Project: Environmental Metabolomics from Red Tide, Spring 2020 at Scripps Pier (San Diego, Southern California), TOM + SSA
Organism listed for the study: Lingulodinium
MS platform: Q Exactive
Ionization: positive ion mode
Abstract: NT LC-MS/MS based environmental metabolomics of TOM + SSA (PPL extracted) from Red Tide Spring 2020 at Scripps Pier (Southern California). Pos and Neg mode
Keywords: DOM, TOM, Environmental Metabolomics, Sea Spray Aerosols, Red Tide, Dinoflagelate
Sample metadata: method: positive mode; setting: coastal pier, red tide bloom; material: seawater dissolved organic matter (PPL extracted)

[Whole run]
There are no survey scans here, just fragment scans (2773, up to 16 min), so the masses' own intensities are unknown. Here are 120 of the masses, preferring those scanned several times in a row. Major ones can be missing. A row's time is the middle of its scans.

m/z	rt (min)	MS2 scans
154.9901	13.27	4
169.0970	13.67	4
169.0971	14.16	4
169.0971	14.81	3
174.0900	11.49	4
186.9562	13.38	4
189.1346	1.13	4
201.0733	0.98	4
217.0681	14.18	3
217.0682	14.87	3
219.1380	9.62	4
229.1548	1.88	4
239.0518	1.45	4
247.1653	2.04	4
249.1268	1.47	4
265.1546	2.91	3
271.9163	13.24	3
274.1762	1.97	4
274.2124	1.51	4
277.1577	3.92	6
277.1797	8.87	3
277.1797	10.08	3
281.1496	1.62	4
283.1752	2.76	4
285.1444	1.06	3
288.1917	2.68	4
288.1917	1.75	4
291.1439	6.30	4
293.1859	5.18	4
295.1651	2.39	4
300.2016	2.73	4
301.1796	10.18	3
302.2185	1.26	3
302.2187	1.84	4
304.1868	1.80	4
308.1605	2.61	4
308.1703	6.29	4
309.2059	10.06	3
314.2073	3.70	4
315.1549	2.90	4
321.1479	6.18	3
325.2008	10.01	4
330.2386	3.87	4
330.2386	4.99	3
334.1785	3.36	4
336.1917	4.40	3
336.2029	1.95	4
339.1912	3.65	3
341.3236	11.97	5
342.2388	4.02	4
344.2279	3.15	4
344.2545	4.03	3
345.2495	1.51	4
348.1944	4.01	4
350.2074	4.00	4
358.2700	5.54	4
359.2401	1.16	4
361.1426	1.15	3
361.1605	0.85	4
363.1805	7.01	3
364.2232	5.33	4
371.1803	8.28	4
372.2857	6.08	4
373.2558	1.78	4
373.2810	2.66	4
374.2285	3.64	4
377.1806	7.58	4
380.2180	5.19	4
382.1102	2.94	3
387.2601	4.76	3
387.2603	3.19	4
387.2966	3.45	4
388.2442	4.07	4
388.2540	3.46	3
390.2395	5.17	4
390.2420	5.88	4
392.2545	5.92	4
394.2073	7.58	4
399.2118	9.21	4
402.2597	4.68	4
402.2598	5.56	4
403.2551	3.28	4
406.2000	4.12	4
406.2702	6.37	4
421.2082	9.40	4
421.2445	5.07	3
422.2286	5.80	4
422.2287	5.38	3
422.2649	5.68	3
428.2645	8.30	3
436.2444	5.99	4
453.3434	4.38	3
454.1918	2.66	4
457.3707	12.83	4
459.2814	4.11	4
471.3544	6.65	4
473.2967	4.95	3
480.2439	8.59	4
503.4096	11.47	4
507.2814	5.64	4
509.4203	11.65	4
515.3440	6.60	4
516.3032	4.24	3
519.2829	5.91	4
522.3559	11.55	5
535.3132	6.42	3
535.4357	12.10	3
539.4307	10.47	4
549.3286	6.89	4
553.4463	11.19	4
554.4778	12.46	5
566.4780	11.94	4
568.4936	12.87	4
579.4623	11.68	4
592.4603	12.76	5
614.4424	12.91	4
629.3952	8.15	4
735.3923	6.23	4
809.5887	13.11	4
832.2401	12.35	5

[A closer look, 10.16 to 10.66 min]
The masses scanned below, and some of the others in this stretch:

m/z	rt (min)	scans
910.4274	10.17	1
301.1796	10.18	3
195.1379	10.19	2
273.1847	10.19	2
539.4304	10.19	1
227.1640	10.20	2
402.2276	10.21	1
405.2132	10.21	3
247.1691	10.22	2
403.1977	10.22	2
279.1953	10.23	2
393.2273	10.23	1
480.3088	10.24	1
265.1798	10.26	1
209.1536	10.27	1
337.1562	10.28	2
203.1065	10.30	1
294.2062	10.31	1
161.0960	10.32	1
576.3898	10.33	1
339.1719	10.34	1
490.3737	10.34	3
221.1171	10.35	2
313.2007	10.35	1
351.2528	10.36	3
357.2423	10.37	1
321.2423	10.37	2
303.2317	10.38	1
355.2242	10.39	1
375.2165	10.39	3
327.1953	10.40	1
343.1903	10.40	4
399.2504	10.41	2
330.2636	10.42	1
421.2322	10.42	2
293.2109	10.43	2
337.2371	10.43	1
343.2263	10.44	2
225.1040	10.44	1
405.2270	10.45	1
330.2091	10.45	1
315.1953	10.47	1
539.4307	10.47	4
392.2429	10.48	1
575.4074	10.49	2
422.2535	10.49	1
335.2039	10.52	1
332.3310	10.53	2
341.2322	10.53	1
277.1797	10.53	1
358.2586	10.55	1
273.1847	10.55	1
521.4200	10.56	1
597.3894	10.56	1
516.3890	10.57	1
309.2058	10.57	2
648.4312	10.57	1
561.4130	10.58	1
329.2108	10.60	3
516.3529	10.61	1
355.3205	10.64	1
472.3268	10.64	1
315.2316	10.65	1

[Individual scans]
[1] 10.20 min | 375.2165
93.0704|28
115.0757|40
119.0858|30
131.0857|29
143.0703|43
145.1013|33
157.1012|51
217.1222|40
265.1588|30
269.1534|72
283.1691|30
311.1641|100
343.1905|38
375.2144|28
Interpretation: The ion is C22H31O5+.
Assigned peaks: 375.2144 precursor; 343.1905 C21H27O4+ (loss of CH4O); 311.1641 C20H23O3+; 283.1691 C19H23O2+ (loss of C3H8O3); 269.1534 C18H21O2+; 265.1588 C19H21O+; 217.1222 C14H17O2+; 157.1012 C12H13+; 145.1013 C11H13+; 143.0703 C7H11O3+; 131.0857 C10H11+; 119.0858 C9H11+; 115.0757 C6H11O2+; 93.0704 C7H9+

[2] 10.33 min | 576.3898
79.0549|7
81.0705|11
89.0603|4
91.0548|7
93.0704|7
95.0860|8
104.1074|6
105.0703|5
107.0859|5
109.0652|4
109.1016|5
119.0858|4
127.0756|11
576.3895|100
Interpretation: Tentative composition C33H54NO7+.
Assigned peaks: 576.3895 precursor; 127.0756 C7H11O2+; 119.0858 C9H11+; 109.1016 C8H13+; 109.0652 C7H9O+; 107.0859 C8H11+; 105.0703 C8H9+; 104.1074 C5H14NO+; 95.0860 C7H11+; 93.0704 C7H9+; 91.0548 C7H7+; 81.0705 C6H9+; 79.0549 C6H7+

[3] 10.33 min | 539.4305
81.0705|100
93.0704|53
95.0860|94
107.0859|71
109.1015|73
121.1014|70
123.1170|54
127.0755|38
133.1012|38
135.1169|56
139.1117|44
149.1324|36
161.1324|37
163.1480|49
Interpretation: Formula C32H58O6 ([M+H]+), rings plus double bonds: 4. No structure assigned.
Assigned peaks: 163.1480 C12H19+; 161.1324 C12H17+; 149.1324 C11H17+; 139.1117 C9H15O+; 135.1169 C10H15+; 133.1012 C10H13+; 127.0755 C7H11O2+; 123.1170 C9H15+; 121.1014 C9H13+; 109.1015 C8H13+; 107.0859 C8H11+; 95.0860 C7H11+; 93.0704 C7H9+; 81.0705 C6H9+

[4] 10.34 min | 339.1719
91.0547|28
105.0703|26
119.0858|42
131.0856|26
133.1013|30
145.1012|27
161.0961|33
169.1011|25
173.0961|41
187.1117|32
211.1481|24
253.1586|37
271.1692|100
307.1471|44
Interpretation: Precursor loses CH4O to 307.1471. Small ions: 169.1011 C13H13+, 145.1012 C11H13+, 133.1013 C10H13+, 131.0856 C10H11+, 119.0858 C9H11+, 105.0703 C8H9+, 91.0547 C7H7+. Possible markers: 91.0547 (benzyl or tropylium). Formula candidates: C18H28O4P+ 0.22.

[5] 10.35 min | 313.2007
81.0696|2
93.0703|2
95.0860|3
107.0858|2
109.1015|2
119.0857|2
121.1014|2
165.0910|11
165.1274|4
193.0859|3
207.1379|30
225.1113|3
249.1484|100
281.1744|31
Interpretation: Likely formula C17H28O5 ([M+H]+, ion C17H29O5+).
Assigned peaks: 281.1744 C16H25O4+ (loss of CH4O); 249.1484 C15H21O3+; 207.1379 C13H19O2+; 165.0910 C10H13O2+

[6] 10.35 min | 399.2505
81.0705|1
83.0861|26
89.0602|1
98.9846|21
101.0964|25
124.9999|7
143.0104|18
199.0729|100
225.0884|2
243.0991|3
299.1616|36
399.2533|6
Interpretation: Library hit: Tri(butoxyethyl)phosphate; C18H39O7P; [M+H]+; O(CCOCCCC)P(=O)(OCCOCCCC)OCCOCCCC. Class: Organic acids and derivatives > Organic phosphoric acids and derivatives.
Assigned peaks: 399.2533 precursor; 299.1616 C12H28O6P+ (*OP(=O)(OCCOCCCC)OCCOCCCC); 243.0991 C8H20O6P+; 225.0884 C8H18O5P+; 199.0729 C6H16O5P+; 143.0104 C2H8O5P+; 124.9999 C2H6O4P+; 101.0964 C6H13O+ (*CCOCCCC); 98.9846 H4O4P+; 83.0861 C6H11+

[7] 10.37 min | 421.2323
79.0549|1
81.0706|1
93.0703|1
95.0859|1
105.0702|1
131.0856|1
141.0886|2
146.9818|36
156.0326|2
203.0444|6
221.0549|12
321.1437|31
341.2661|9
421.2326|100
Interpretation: Comes out with scan 6, and together they fit one molecule, C18H39O7P, as [M+H]+ there and [M+Na]+ here. So this ion is probably C18H39NaO7P+.
Assigned peaks: 421.2326 precursor; 341.2661 C18H38NaO4+ (loss of HPO3); 321.1437 C12H27NaO6P+; 221.0549 C6H15NaO5P+; 203.0444 C6H13NaO4P+; 146.9818 C2H5NaO4P+; 141.0886 C6H14NaO2+
Ranked candidates for C18H39O7P [M+Na]+: Tri(butoxyethyl)phosphate, CCCCOCCOP(=O)(OCCOCCCC)OCCOCCCC 0.17; not listed 0.83

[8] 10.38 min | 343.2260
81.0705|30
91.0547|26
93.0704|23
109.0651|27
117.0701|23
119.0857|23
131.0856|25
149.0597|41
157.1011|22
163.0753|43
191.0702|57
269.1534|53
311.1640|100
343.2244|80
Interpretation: The ion is C22H31O3+.
Assigned peaks: 343.2244 precursor; 269.1534 C18H21O2+ (loss of C4H10O); 191.0702 C11H11O3+; 163.0753 C10H11O2+; 157.1011 C12H13+; 149.0597 C9H9O2+; 131.0856 C10H11+; 119.0857 C9H11+; 117.0701 C9H9+; 109.0651 C7H9O+; 93.0704 C7H9+; 91.0547 C7H7+; 81.0705 C6H9+

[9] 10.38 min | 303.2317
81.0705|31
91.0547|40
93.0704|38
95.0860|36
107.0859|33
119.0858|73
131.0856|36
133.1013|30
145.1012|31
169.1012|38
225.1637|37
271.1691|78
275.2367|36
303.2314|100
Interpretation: The ion is C20H31O2+.
Assigned peaks: 303.2314 precursor; 275.2367 C19H31O+ (loss of CO); 225.1637 C17H21+; 145.1012 C11H13+; 133.1013 C10H13+; 131.0856 C10H11+; 119.0858 C9H11+; 107.0859 C8H11+; 95.0860 C7H11+; 93.0704 C7H9+; 91.0547 C7H7+; 81.0705 C6H9+

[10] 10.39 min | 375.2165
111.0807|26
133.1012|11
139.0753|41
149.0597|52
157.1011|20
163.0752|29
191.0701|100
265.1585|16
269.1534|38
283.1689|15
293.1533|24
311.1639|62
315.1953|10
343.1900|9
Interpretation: The ion is C22H31O5+.
Assigned peaks: 343.1900 C21H27O4+ (loss of CH4O); 315.1953 C20H27O3+ (loss of C2H4O2); 311.1639 C20H23O3+; 293.1533 C20H21O2+; 283.1689 C19H23O2+ (loss of C3H8O3); 269.1534 C18H21O2+; 265.1585 C19H21O+; 191.0701 C11H11O3+; 163.0752 C10H11O2+; 157.1011 C12H13+; 149.0597 C9H9O2+; 139.0753 C8H11O2+; 133.1012 C10H13+; 111.0807 C7H11O+

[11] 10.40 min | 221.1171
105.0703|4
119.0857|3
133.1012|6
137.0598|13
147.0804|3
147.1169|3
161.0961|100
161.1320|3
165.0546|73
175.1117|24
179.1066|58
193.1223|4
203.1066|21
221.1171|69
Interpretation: Likely formula C13H16O3 ([M+H]+, ion C13H17O3+).
Assigned peaks: 221.1171 precursor; 203.1066 C13H15O2+ (loss of H2O); 179.1066 C11H15O2+ (loss of C2H2O); 175.1117 C12H15O+ (loss of CH2O2); 165.0546 C9H9O3+ (loss of C4H8); 161.0961 C11H13O+ (loss of C2H4O2); 137.0598 C8H9O2+ (loss of C5H8O); 133.1012 C10H13+ (loss of C3H4O3)
Ranked candidates for C13H16O3 [M+H]+: CC(=O)C=CC12OC1(C)C=CC(=O)C2(C)C 0.29; 7-tert-butyl-1-oxaspiro[4.5]deca-6,9-diene-2,8-dione, CC(C)(C)C1=CC2(C=CC1=O)CCC(=O)O2 0.05; not listed 0.66

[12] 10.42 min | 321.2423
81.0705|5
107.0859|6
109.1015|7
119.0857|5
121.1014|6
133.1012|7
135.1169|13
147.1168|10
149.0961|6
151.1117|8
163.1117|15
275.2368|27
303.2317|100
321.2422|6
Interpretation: Likely formula C20H32O3 ([M+H]+, ion C20H33O3+).
Assigned peaks: 321.2422 precursor; 303.2317 C20H31O2+ (loss of H2O); 275.2368 C19H31O+ (loss of CH2O2); 163.1117 C11H15O+; 151.1117 C10H15O+; 149.0961 C10H13O+; 147.1168 C11H15+; 135.1169 C10H15+; 133.1012 C10H13+; 121.1014 C9H13+; 119.0857 C9H11+; 109.1015 C8H13+; 107.0859 C8H11+; 81.0705 C6H9+
Ranked candidates for C20H32O3 [M+H]+: 12,15-Epoxy-13,14-dimethyloctadeca-12,14,16-trienoic acid, CC=Cc1oc(CCCCCCCCCCC(=O)O)c(C)c1C 0.35; 6-Oxocativic acid, CC1=CC(=O)C2C(C)(C)CCCC2(C)C1CCC(C)CC(=O)O 0.06; not listed 0.59

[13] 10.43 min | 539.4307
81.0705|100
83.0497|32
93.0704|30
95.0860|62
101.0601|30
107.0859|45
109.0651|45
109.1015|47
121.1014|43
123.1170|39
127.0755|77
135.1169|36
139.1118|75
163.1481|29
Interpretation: Tentative composition C32H59O6+. Another ion of the same compound would help confirm this.
Assigned peaks: 163.1481 C12H19+; 139.1118 C9H15O+; 135.1169 C10H15+; 127.0755 C7H11O2+; 123.1170 C9H15+; 121.1014 C9H13+; 109.1015 C8H13+; 109.0651 C7H9O+; 107.0859 C8H11+; 101.0601 C5H9O2+; 95.0860 C7H11+; 93.0704 C7H9+; 83.0497 C5H7O+; 81.0705 C6H9+

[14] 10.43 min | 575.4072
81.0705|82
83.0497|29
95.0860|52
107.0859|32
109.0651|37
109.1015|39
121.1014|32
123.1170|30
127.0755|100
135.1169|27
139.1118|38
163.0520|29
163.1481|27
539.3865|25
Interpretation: Precursor loses 2 H2O to 539.3865. Formula candidates: C31H60O7P+ 0.66. The first would be C31H59O7P as [M+H]+. Assuming C31H60O7P+: assigned ions: 539.3865 C31H56O5P+, 163.1481 C12H19+, 163.0520 C6H12O3P+, 139.1118 C9H15O+, 135.1169 C10H15+, 127.0755 C7H11O2+, 123.1170 C9H15+, 121.1014 C9H13+, 109.1015 C8H13+, 109.0651 C7H9O+, 107.0859 C8H11+, 95.0860 C7H11+, 83.0497 C5H7O+, 81.0705 C6H9+.

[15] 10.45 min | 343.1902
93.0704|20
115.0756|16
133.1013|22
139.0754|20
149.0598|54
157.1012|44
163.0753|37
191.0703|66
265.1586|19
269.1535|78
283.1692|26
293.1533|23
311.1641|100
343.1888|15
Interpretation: The ion is C21H27O4+.
Assigned peaks: 343.1888 precursor; 311.1641 C20H23O3+ (loss of CH4O); 293.1533 C20H21O2+; 283.1692 C19H23O2+ (loss of C2H4O2); 269.1535 C18H21O2+ (loss of C3H6O2); 265.1586 C19H21O+ (loss of C2H6O3); 191.0703 C11H11O3+; 163.0753 C10H11O2+; 157.1012 C12H13+; 149.0598 C9H9O2+; 139.0754 C8H11O2+; 133.1013 C10H13+; 115.0756 C6H11O2+; 93.0704 C7H9+

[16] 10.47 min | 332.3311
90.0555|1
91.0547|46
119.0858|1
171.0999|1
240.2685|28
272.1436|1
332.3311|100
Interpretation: The ion is C23H42N+. Class: Benzene and substituted derivatives.
Assigned peaks: 332.3311 precursor; 240.2685 C16H34N+ (loss of C7H8); 91.0547 C7H7+

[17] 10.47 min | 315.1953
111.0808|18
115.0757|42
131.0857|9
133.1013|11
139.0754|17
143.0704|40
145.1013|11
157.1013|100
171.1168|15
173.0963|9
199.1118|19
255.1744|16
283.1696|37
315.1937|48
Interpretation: The ion is C20H27O3+.
Assigned peaks: 315.1937 precursor; 283.1696 C19H23O2+ (loss of CH4O); 255.1744 C18H23O+ (loss of C2H4O2); 199.1118 C14H15O+; 173.0963 C12H13O+; 171.1168 C13H15+; 157.1013 C12H13+; 145.1013 C11H13+; 143.0704 C7H11O3+; 139.0754 C8H11O2+; 133.1013 C10H13+; 131.0857 C10H11+; 115.0757 C6H11O2+; 111.0808 C7H11O+

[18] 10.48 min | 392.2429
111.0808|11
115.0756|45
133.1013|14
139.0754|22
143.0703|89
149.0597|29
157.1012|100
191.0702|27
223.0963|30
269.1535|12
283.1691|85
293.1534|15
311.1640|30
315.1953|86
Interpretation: Likely formula C22H30O5 ([M+NH4]+, ion C22H34NO5+).
Assigned peaks: 315.1953 C20H27O3+ (loss of C2H7NO2); 311.1640 C20H23O3+; 293.1534 C20H21O2+; 283.1691 C19H23O2+; 223.0963 C12H15O4+; 191.0702 C11H11O3+; 157.1012 C12H13+; 149.0597 C9H9O2+; 143.0703 C7H11O3+; 139.0754 C8H11O2+; 133.1013 C10H13+; 115.0756 C6H11O2+; 111.0808 C7H11O+

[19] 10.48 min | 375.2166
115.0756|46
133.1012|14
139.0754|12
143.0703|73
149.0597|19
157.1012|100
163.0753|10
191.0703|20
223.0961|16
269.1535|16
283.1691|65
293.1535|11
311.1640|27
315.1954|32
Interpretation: The ion is C22H31O5+.
Assigned peaks: 315.1954 C20H27O3+ (loss of C2H4O2); 311.1640 C20H23O3+; 293.1535 C20H21O2+; 283.1691 C19H23O2+ (loss of C3H8O3); 269.1535 C18H21O2+; 223.0961 C12H15O4+; 191.0703 C11H11O3+; 163.0753 C10H11O2+; 157.1012 C12H13+; 149.0597 C9H9O2+; 143.0703 C7H11O3+; 139.0754 C8H11O2+; 133.1012 C10H13+; 115.0756 C6H11O2+

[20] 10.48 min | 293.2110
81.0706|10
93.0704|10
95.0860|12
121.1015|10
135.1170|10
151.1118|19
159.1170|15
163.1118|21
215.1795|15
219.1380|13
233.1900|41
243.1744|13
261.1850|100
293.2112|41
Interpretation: The ion is C18H29O3+.
Assigned peaks: 293.2112 precursor; 261.1850 C17H25O2+ (loss of CH4O); 243.1744 C17H23O+; 233.1900 C16H25O+ (loss of C2H4O2); 219.1380 C14H19O2+ (loss of C4H10O); 215.1795 C16H23+ (loss of C2H6O3); 163.1118 C11H15O+; 159.1170 C12H15+; 151.1118 C10H15O+; 135.1170 C10H15+; 121.1015 C9H13+; 95.0860 C7H11+; 93.0704 C7H9+; 81.0706 C6H9+

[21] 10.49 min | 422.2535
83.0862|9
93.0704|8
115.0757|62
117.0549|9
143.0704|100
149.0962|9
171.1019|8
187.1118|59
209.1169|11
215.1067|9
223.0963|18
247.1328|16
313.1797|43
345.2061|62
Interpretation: The ion is C23H36NO6+.
Assigned peaks: 345.2061 C21H29O4+ (loss of C2H7NO2); 313.1797 C20H25O3+; 247.1328 C15H19O3+; 223.0963 C12H15O4+; 215.1067 C14H15O2+; 209.1169 C12H17O3+; 187.1118 C13H15O+; 171.1019 C9H15O3+; 149.0962 C10H13O+; 143.0704 C7H11O3+; 117.0549 C5H9O3+; 115.0757 C6H11O2+; 93.0704 C7H9+; 83.0862 C6H11+

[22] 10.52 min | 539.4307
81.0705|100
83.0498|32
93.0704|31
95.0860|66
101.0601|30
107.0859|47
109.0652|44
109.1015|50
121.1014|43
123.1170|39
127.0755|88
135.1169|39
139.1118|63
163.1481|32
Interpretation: Tentative composition C32H59O6+. Another ion of the same compound would help confirm this.
Assigned peaks: 163.1481 C12H19+; 139.1118 C9H15O+; 135.1169 C10H15+; 127.0755 C7H11O2+; 123.1170 C9H15+; 121.1014 C9H13+; 109.1015 C8H13+; 109.0652 C7H9O+; 107.0859 C8H11+; 101.0601 C5H9O2+; 95.0860 C7H11+; 93.0704 C7H9+; 83.0498 C5H7O+; 81.0705 C6H9+

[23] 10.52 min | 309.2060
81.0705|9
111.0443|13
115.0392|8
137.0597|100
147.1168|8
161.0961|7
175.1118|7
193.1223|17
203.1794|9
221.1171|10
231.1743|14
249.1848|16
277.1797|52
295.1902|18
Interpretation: The ion is C18H29O4+.
Assigned peaks: 295.1902 C17H27O4+ (loss of CH2); 277.1797 C17H25O3+ (loss of CH4O); 249.1848 C16H25O2+ (loss of C2H4O2); 231.1743 C16H23O+ (loss of C2H6O3); 221.1171 C13H17O3+ (loss of C5H12O); 203.1794 C15H23+; 193.1223 C12H17O2+; 175.1118 C12H15O+; 161.0961 C11H13O+; 147.1168 C11H15+; 137.0597 C8H9O2+; 115.0392 C5H7O3+; 111.0443 C6H7O2+; 81.0705 C6H9+

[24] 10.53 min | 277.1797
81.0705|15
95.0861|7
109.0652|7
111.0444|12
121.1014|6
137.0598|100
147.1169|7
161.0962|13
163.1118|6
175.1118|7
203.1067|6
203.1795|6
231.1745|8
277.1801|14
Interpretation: The ion is C17H25O3+.
Assigned peaks: 277.1801 precursor; 231.1745 C16H23O+ (loss of CH2O2); 203.1795 C15H23+ (loss of C2H2O3); 203.1067 C13H15O2+ (loss of C4H10O); 175.1118 C12H15O+; 163.1118 C11H15O+; 161.0962 C11H13O+; 147.1169 C11H15+; 137.0598 C8H9O2+; 121.1014 C9H13+; 111.0444 C6H7O2+; 109.0652 C7H9O+; 95.0861 C7H11+; 81.0705 C6H9+

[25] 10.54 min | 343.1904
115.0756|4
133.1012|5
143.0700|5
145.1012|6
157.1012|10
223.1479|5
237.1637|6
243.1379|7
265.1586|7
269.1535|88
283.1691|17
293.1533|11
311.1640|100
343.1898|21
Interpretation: The ion is C21H27O4+.
Assigned peaks: 343.1898 precursor; 311.1640 C20H23O3+ (loss of CH4O); 293.1533 C20H21O2+; 283.1691 C19H23O2+ (loss of C2H4O2); 269.1535 C18H21O2+ (loss of C3H6O2); 265.1586 C19H21O+ (loss of C2H6O3); 243.1379 C16H19O2+; 237.1637 C18H21+; 223.1479 C17H19+; 157.1012 C12H13+; 145.1012 C11H13+; 143.0700 C7H11O3+; 133.1012 C10H13+; 115.0756 C6H11O2+

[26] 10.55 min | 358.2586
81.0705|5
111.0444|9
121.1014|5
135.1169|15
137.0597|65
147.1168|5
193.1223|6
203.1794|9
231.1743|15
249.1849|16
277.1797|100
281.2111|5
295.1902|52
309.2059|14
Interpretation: Likely formula C19H32O5 ([M+NH4]+, ion C19H36NO5+).
Assigned peaks: 309.2059 C18H29O4+; 295.1902 C17H27O4+; 281.2111 C17H29O3+ (loss of C2H7NO2); 277.1797 C17H25O3+; 249.1849 C16H25O2+; 231.1743 C16H23O+; 193.1223 C12H17O2+; 147.1168 C11H15+; 137.0597 C8H9O2+; 135.1169 C10H15+; 121.1014 C9H13+; 111.0444 C6H7O2+; 81.0705 C6H9+
Ranked candidates for C19H32O5 [M+NH4]+: COC(=O)CCCCCCCCCCC1(OC)OC(=O)C(C)=C1C 0.38; not listed 0.62

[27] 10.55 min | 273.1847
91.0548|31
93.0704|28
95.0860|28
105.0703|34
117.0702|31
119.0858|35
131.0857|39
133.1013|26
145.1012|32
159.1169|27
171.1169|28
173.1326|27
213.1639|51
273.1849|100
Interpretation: The ion is C18H25O2+.
Assigned peaks: 273.1849 precursor; 213.1639 C16H21+ (loss of C2H4O2); 173.1326 C13H17+; 171.1169 C13H15+; 159.1169 C12H15+; 145.1012 C11H13+; 133.1013 C10H13+; 131.0857 C10H11+; 119.0858 C9H11+; 117.0702 C9H9+; 105.0703 C8H9+; 95.0860 C7H11+; 93.0704 C7H9+; 91.0548 C7H7+

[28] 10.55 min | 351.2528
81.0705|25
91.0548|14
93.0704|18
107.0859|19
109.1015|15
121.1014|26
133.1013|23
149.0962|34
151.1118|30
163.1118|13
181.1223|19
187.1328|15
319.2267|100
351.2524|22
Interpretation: Likely formula C21H34O4 ([M+H]+, ion C21H35O4+).
Assigned peaks: 351.2524 precursor; 319.2267 C20H31O3+ (loss of CH4O); 187.1328 C10H19O3+; 181.1223 C11H17O2+; 163.1118 C11H15O+; 151.1118 C10H15O+; 149.0962 C10H13O+; 133.1013 C10H13+; 121.1014 C9H13+; 109.1015 C8H13+; 107.0859 C8H11+; 93.0704 C7H9+; 91.0548 C7H7+; 81.0705 C6H9+

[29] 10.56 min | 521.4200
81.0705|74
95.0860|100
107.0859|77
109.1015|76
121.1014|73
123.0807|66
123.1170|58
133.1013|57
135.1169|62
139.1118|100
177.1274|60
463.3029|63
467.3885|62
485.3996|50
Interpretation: Likely formula C32H56O5 ([M+H]+, ion C32H57O5+).
Assigned peaks: 485.3996 C32H53O3+ (loss of 2 H2O); 467.3885 C32H51O2+ (loss of 3 H2O); 177.1274 C12H17O+; 139.1118 C9H15O+; 135.1169 C10H15+; 133.1013 C10H13+; 123.1170 C9H15+; 123.0807 C8H11O+; 121.1014 C9H13+; 109.1015 C8H13+; 107.0859 C8H11+; 95.0860 C7H11+; 81.0705 C6H9+

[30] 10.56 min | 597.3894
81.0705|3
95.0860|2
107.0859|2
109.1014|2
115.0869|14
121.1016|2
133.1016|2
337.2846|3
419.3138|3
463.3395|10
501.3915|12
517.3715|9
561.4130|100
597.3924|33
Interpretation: Precursor loses HCl to 561.4130. Small ions: 115.0869 C5H11N2O+.

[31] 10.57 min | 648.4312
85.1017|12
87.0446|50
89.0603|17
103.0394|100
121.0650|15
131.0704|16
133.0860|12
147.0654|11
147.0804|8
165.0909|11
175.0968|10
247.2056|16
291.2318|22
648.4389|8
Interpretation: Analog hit: Nonoxynol-9 | CCCCCCCCCc1ccc(OCCOCCOCCOCCOCCOCCOCCOCCOCCO)cc1 | [M+NH4]+ | delta +13.9793 | +O -H2. Formula C33H58O11, [M+NH4]+. Treat the relationship as a lead only.
Assigned peaks: 648.4389 precursor; 291.2318 C19H31O2+; 247.2056 C17H27O+; 175.0968 C8H15O4+; 165.0909 C10H13O2+; 147.0804 C10H11O+; 147.0654 C6H11O4+; 133.0860 C6H13O3+; 131.0704 C6H11O3+; 121.0650 C8H9O+; 103.0394 C4H7O3+; 89.0603 C4H9O2+; 87.0446 C4H7O2+; 85.1017 C6H13+

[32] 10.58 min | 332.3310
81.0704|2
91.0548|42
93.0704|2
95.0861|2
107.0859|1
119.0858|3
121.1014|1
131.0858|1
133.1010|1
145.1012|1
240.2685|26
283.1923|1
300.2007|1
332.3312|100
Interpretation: Benzyl-dimethyl-tetradecylammonium, CCCCCCCCCCCCCC[N+](C)(C)Cc1ccccc1 or a close isomer (C23H42N, [M]+). Class: Benzene and substituted derivatives.
Assigned peaks: 332.3312 precursor; 240.2685 C16H34N+ (loss of C7H8); 119.0858 C9H11+; 95.0861 C7H11+; 91.0548 C7H7+; 81.0704 C6H9+
Ranked candidates for C23H42N [M]+: Benzyl-dimethyl-tetradecylammonium, CCCCCCCCCCCCCC[N+](C)(C)Cc1ccccc1 0.46; not listed 0.54

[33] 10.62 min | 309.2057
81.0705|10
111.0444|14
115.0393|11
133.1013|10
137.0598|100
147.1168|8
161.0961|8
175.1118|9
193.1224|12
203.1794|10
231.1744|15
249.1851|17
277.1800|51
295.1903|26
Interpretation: Likely formula C18H28O4 ([M+H]+, ion C18H29O4+).
Assigned peaks: 295.1903 C17H27O4+ (loss of CH2); 277.1800 C17H25O3+ (loss of CH4O); 249.1851 C16H25O2+ (loss of C2H4O2); 231.1744 C16H23O+ (loss of C2H6O3); 203.1794 C15H23+; 193.1224 C12H17O2+; 175.1118 C12H15O+; 161.0961 C11H13O+; 147.1168 C11H15+; 137.0598 C8H9O2+; 133.1013 C10H13+; 115.0393 C5H7O3+; 111.0444 C6H7O2+; 81.0705 C6H9+

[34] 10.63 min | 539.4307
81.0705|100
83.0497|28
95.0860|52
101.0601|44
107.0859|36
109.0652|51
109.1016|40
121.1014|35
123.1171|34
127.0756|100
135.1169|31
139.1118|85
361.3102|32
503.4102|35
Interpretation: Tentative composition C32H59O6+. Another ion of the same compound would help confirm this.
Assigned peaks: 503.4102 C32H55O4+ (loss of 2 H2O); 361.3102 C24H41O2+; 139.1118 C9H15O+; 135.1169 C10H15+; 127.0756 C7H11O2+; 123.1171 C9H15+; 121.1014 C9H13+; 109.1016 C8H13+; 109.0652 C7H9O+; 107.0859 C8H11+; 101.0601 C5H9O2+; 95.0860 C7H11+; 83.0497 C5H7O+; 81.0705 C6H9+

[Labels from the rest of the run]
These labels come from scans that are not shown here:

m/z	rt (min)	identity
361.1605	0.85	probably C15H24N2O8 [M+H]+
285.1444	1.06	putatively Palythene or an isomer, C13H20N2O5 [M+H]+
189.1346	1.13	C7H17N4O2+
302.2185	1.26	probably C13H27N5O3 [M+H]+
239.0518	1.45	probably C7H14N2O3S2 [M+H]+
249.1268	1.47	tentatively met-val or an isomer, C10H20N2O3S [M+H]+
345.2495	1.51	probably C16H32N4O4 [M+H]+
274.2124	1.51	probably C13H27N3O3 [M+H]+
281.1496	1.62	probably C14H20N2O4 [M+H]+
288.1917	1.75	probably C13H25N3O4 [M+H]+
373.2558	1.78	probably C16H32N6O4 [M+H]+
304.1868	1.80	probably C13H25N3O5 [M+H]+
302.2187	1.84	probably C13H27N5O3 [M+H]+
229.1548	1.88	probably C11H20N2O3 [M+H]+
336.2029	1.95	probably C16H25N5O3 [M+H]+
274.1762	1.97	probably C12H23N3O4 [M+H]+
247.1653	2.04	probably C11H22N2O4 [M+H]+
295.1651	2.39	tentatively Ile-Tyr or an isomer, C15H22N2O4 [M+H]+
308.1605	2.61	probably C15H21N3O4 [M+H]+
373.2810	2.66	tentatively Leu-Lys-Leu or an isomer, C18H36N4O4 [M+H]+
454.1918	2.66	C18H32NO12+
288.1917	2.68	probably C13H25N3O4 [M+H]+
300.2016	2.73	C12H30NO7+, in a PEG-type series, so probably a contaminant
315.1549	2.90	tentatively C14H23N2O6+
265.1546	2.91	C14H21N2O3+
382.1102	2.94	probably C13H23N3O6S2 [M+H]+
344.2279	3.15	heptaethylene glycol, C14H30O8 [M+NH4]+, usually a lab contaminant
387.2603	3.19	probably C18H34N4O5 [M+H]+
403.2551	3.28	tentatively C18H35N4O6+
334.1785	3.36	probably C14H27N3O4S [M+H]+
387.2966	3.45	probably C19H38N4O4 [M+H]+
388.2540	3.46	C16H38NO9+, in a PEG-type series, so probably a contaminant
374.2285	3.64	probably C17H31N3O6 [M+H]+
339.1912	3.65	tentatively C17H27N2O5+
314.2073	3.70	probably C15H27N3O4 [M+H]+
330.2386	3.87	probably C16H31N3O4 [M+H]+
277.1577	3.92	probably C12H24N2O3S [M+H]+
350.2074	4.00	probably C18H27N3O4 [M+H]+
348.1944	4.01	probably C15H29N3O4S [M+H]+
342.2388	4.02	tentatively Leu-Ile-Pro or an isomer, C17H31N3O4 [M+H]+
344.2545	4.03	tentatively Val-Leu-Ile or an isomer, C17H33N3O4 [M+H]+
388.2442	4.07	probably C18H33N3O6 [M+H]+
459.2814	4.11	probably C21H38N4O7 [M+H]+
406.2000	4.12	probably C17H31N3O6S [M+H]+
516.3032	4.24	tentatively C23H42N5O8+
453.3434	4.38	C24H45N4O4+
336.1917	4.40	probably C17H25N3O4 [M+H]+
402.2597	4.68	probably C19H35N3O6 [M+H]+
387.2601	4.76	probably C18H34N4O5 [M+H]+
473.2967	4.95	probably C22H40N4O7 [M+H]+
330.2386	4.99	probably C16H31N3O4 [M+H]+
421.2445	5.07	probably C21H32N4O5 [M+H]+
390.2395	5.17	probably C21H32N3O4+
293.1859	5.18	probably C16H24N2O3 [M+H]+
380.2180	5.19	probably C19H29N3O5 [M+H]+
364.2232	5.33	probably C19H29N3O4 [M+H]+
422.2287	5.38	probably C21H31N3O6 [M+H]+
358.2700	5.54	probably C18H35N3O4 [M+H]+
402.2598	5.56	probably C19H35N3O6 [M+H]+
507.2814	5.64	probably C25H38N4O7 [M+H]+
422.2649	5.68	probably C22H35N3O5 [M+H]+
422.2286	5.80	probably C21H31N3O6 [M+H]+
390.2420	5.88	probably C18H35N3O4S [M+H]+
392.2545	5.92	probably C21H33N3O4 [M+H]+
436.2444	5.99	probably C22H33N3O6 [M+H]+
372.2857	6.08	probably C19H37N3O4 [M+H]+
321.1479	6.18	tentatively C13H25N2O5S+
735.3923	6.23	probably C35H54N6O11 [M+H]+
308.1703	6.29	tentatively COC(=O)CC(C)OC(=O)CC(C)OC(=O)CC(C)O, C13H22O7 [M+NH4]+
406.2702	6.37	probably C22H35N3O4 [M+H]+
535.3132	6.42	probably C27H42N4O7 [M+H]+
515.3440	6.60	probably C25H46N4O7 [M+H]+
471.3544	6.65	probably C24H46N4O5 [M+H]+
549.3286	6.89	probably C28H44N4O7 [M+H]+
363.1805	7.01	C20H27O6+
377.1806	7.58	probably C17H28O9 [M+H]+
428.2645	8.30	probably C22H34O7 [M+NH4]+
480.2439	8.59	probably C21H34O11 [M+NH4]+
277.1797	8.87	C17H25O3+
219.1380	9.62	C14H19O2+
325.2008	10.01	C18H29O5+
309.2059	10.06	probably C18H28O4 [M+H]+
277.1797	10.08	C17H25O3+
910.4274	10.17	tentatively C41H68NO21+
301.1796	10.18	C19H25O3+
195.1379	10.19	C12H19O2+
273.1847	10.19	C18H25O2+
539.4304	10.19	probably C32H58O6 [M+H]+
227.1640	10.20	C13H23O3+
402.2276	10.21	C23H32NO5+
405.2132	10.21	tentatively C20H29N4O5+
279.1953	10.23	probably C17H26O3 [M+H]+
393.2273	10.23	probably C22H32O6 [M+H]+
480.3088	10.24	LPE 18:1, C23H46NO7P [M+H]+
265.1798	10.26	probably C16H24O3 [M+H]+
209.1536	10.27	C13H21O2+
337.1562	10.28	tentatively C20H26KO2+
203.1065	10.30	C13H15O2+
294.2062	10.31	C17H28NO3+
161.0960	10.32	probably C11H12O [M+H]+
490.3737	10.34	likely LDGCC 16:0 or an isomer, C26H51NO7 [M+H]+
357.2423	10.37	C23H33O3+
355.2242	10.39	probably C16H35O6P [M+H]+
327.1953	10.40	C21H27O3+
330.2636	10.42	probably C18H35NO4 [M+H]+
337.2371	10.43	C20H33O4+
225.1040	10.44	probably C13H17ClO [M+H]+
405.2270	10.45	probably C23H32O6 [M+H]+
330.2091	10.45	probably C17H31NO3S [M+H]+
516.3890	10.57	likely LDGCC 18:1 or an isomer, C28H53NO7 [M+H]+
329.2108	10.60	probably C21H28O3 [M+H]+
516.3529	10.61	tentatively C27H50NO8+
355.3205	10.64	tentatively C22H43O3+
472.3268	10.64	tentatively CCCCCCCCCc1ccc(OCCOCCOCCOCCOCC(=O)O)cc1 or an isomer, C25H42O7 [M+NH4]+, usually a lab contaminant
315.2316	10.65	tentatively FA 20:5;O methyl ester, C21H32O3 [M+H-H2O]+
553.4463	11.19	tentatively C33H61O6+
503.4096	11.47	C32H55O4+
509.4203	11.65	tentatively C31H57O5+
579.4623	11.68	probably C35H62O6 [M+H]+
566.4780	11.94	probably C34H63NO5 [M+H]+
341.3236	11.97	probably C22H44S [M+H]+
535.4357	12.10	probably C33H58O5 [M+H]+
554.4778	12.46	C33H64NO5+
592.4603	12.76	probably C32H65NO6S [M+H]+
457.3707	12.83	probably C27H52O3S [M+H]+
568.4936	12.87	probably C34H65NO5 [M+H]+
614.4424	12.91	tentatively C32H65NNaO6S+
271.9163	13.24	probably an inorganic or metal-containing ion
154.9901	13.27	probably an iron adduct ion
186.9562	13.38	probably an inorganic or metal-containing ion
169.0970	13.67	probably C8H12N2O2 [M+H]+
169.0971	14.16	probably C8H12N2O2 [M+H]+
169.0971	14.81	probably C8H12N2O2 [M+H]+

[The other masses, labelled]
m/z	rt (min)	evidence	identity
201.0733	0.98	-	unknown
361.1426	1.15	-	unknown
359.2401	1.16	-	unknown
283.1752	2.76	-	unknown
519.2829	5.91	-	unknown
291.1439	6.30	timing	probably [M+H]+ of the molecule that gives 308.1703 (tentatively COC(=O)CC(C)OC(=O)CC(C)OC(=O)CC(C)O)
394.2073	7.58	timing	probably [M+NH4]+ of the molecule that gives 377.1806 (C17H28O9)
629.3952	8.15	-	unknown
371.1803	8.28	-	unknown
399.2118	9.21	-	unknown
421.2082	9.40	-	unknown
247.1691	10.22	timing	probably [M+H-H2O]+ of the molecule that gives 265.1798 (C16H24O3)
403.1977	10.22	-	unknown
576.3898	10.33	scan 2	tentatively C33H54NO7+
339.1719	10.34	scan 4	unknown
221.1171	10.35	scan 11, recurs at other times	probably C13H16O3 [M+H]+ (perhaps background, or a peak's tail)
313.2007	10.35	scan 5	probably C17H28O5 [M+H]+
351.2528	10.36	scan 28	probably C21H34O4 [M+H]+
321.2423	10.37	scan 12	probably C20H32O3 [M+H]+
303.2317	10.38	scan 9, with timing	probably [M+H-H2O]+ of the molecule that gives 321.2423 (C20H32O3)
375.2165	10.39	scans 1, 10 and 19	C22H31O5+
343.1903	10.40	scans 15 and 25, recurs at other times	C21H27O4+ (perhaps background, or a peak's tail)
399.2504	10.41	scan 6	putatively Tri(butoxyethyl)phosphate, C18H39O7P [M+H]+, usually a lab contaminant
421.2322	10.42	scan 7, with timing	probably [M+Na]+ of the molecule that gives 399.2504 (putatively Tri(butoxyethyl)phosphate), usually a lab contaminant
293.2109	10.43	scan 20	C18H29O3+
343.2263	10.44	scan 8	C22H31O3+
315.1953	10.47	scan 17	C20H27O3+
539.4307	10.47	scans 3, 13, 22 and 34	probably C32H58O6 [M+H]+
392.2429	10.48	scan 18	probably C22H30O5 [M+NH4]+
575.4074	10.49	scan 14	unknown
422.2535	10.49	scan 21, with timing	probably [M+NH4]+ of the molecule that gives 405.2270 (C23H32O6)
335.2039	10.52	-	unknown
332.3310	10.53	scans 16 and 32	Benzyl-dimethyl-tetradecylammonium or an isomer, C23H42N [M]+, usually a lab contaminant
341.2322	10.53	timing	probably [M+H]+ of the molecule that gives 358.2586 (C19H32O5)
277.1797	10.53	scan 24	C17H25O3+
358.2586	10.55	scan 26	probably C19H32O5 [M+NH4]+
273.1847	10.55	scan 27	C18H25O2+
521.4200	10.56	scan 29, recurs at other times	probably C32H56O5 [M+H]+ (perhaps background, or a peak's tail)
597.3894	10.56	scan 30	unknown
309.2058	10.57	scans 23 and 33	probably C18H28O4 [M+H]+
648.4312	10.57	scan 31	probably C33H58O11 [M+NH4]+
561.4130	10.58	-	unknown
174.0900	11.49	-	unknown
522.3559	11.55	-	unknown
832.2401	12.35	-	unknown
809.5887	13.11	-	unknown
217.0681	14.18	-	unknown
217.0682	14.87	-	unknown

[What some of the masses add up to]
- At 6.29 min, 2 masses probably come from one molecule, tentatively COC(=O)CC(C)OC(=O)CC(C)OC(=O)CC(C)O (C13H22O7): 308.1703 [M+NH4]+ and 291.1439 [M+H]+.
- At 7.58 min, 2 masses probably come from one molecule, C17H28O9: 377.1806 [M+H]+ and 394.2073 [M+NH4]+.
- At 10.26 min, 2 masses probably come from one molecule, C16H24O3: 265.1798 [M+H]+ and 247.1691 [M+H-H2O]+.
- At 10.37 min, 2 masses probably come from one molecule, C20H32O3: 321.2423 [M+H]+ and 303.2317 [M+H-H2O]+.
- At 10.41 min, 2 masses probably come from one molecule, putatively Tri(butoxyethyl)phosphate (C18H39O7P), usually a lab contaminant: 399.2504 [M+H]+ and 421.2322 [M+Na]+.
- At 10.45 min, 2 masses probably come from one molecule, C23H32O6: 405.2270 [M+H]+ and 422.2535 [M+NH4]+.
- At 10.55 min, 2 masses probably come from one molecule, C19H32O5: 358.2586 [M+NH4]+ and 341.2322 [M+H]+.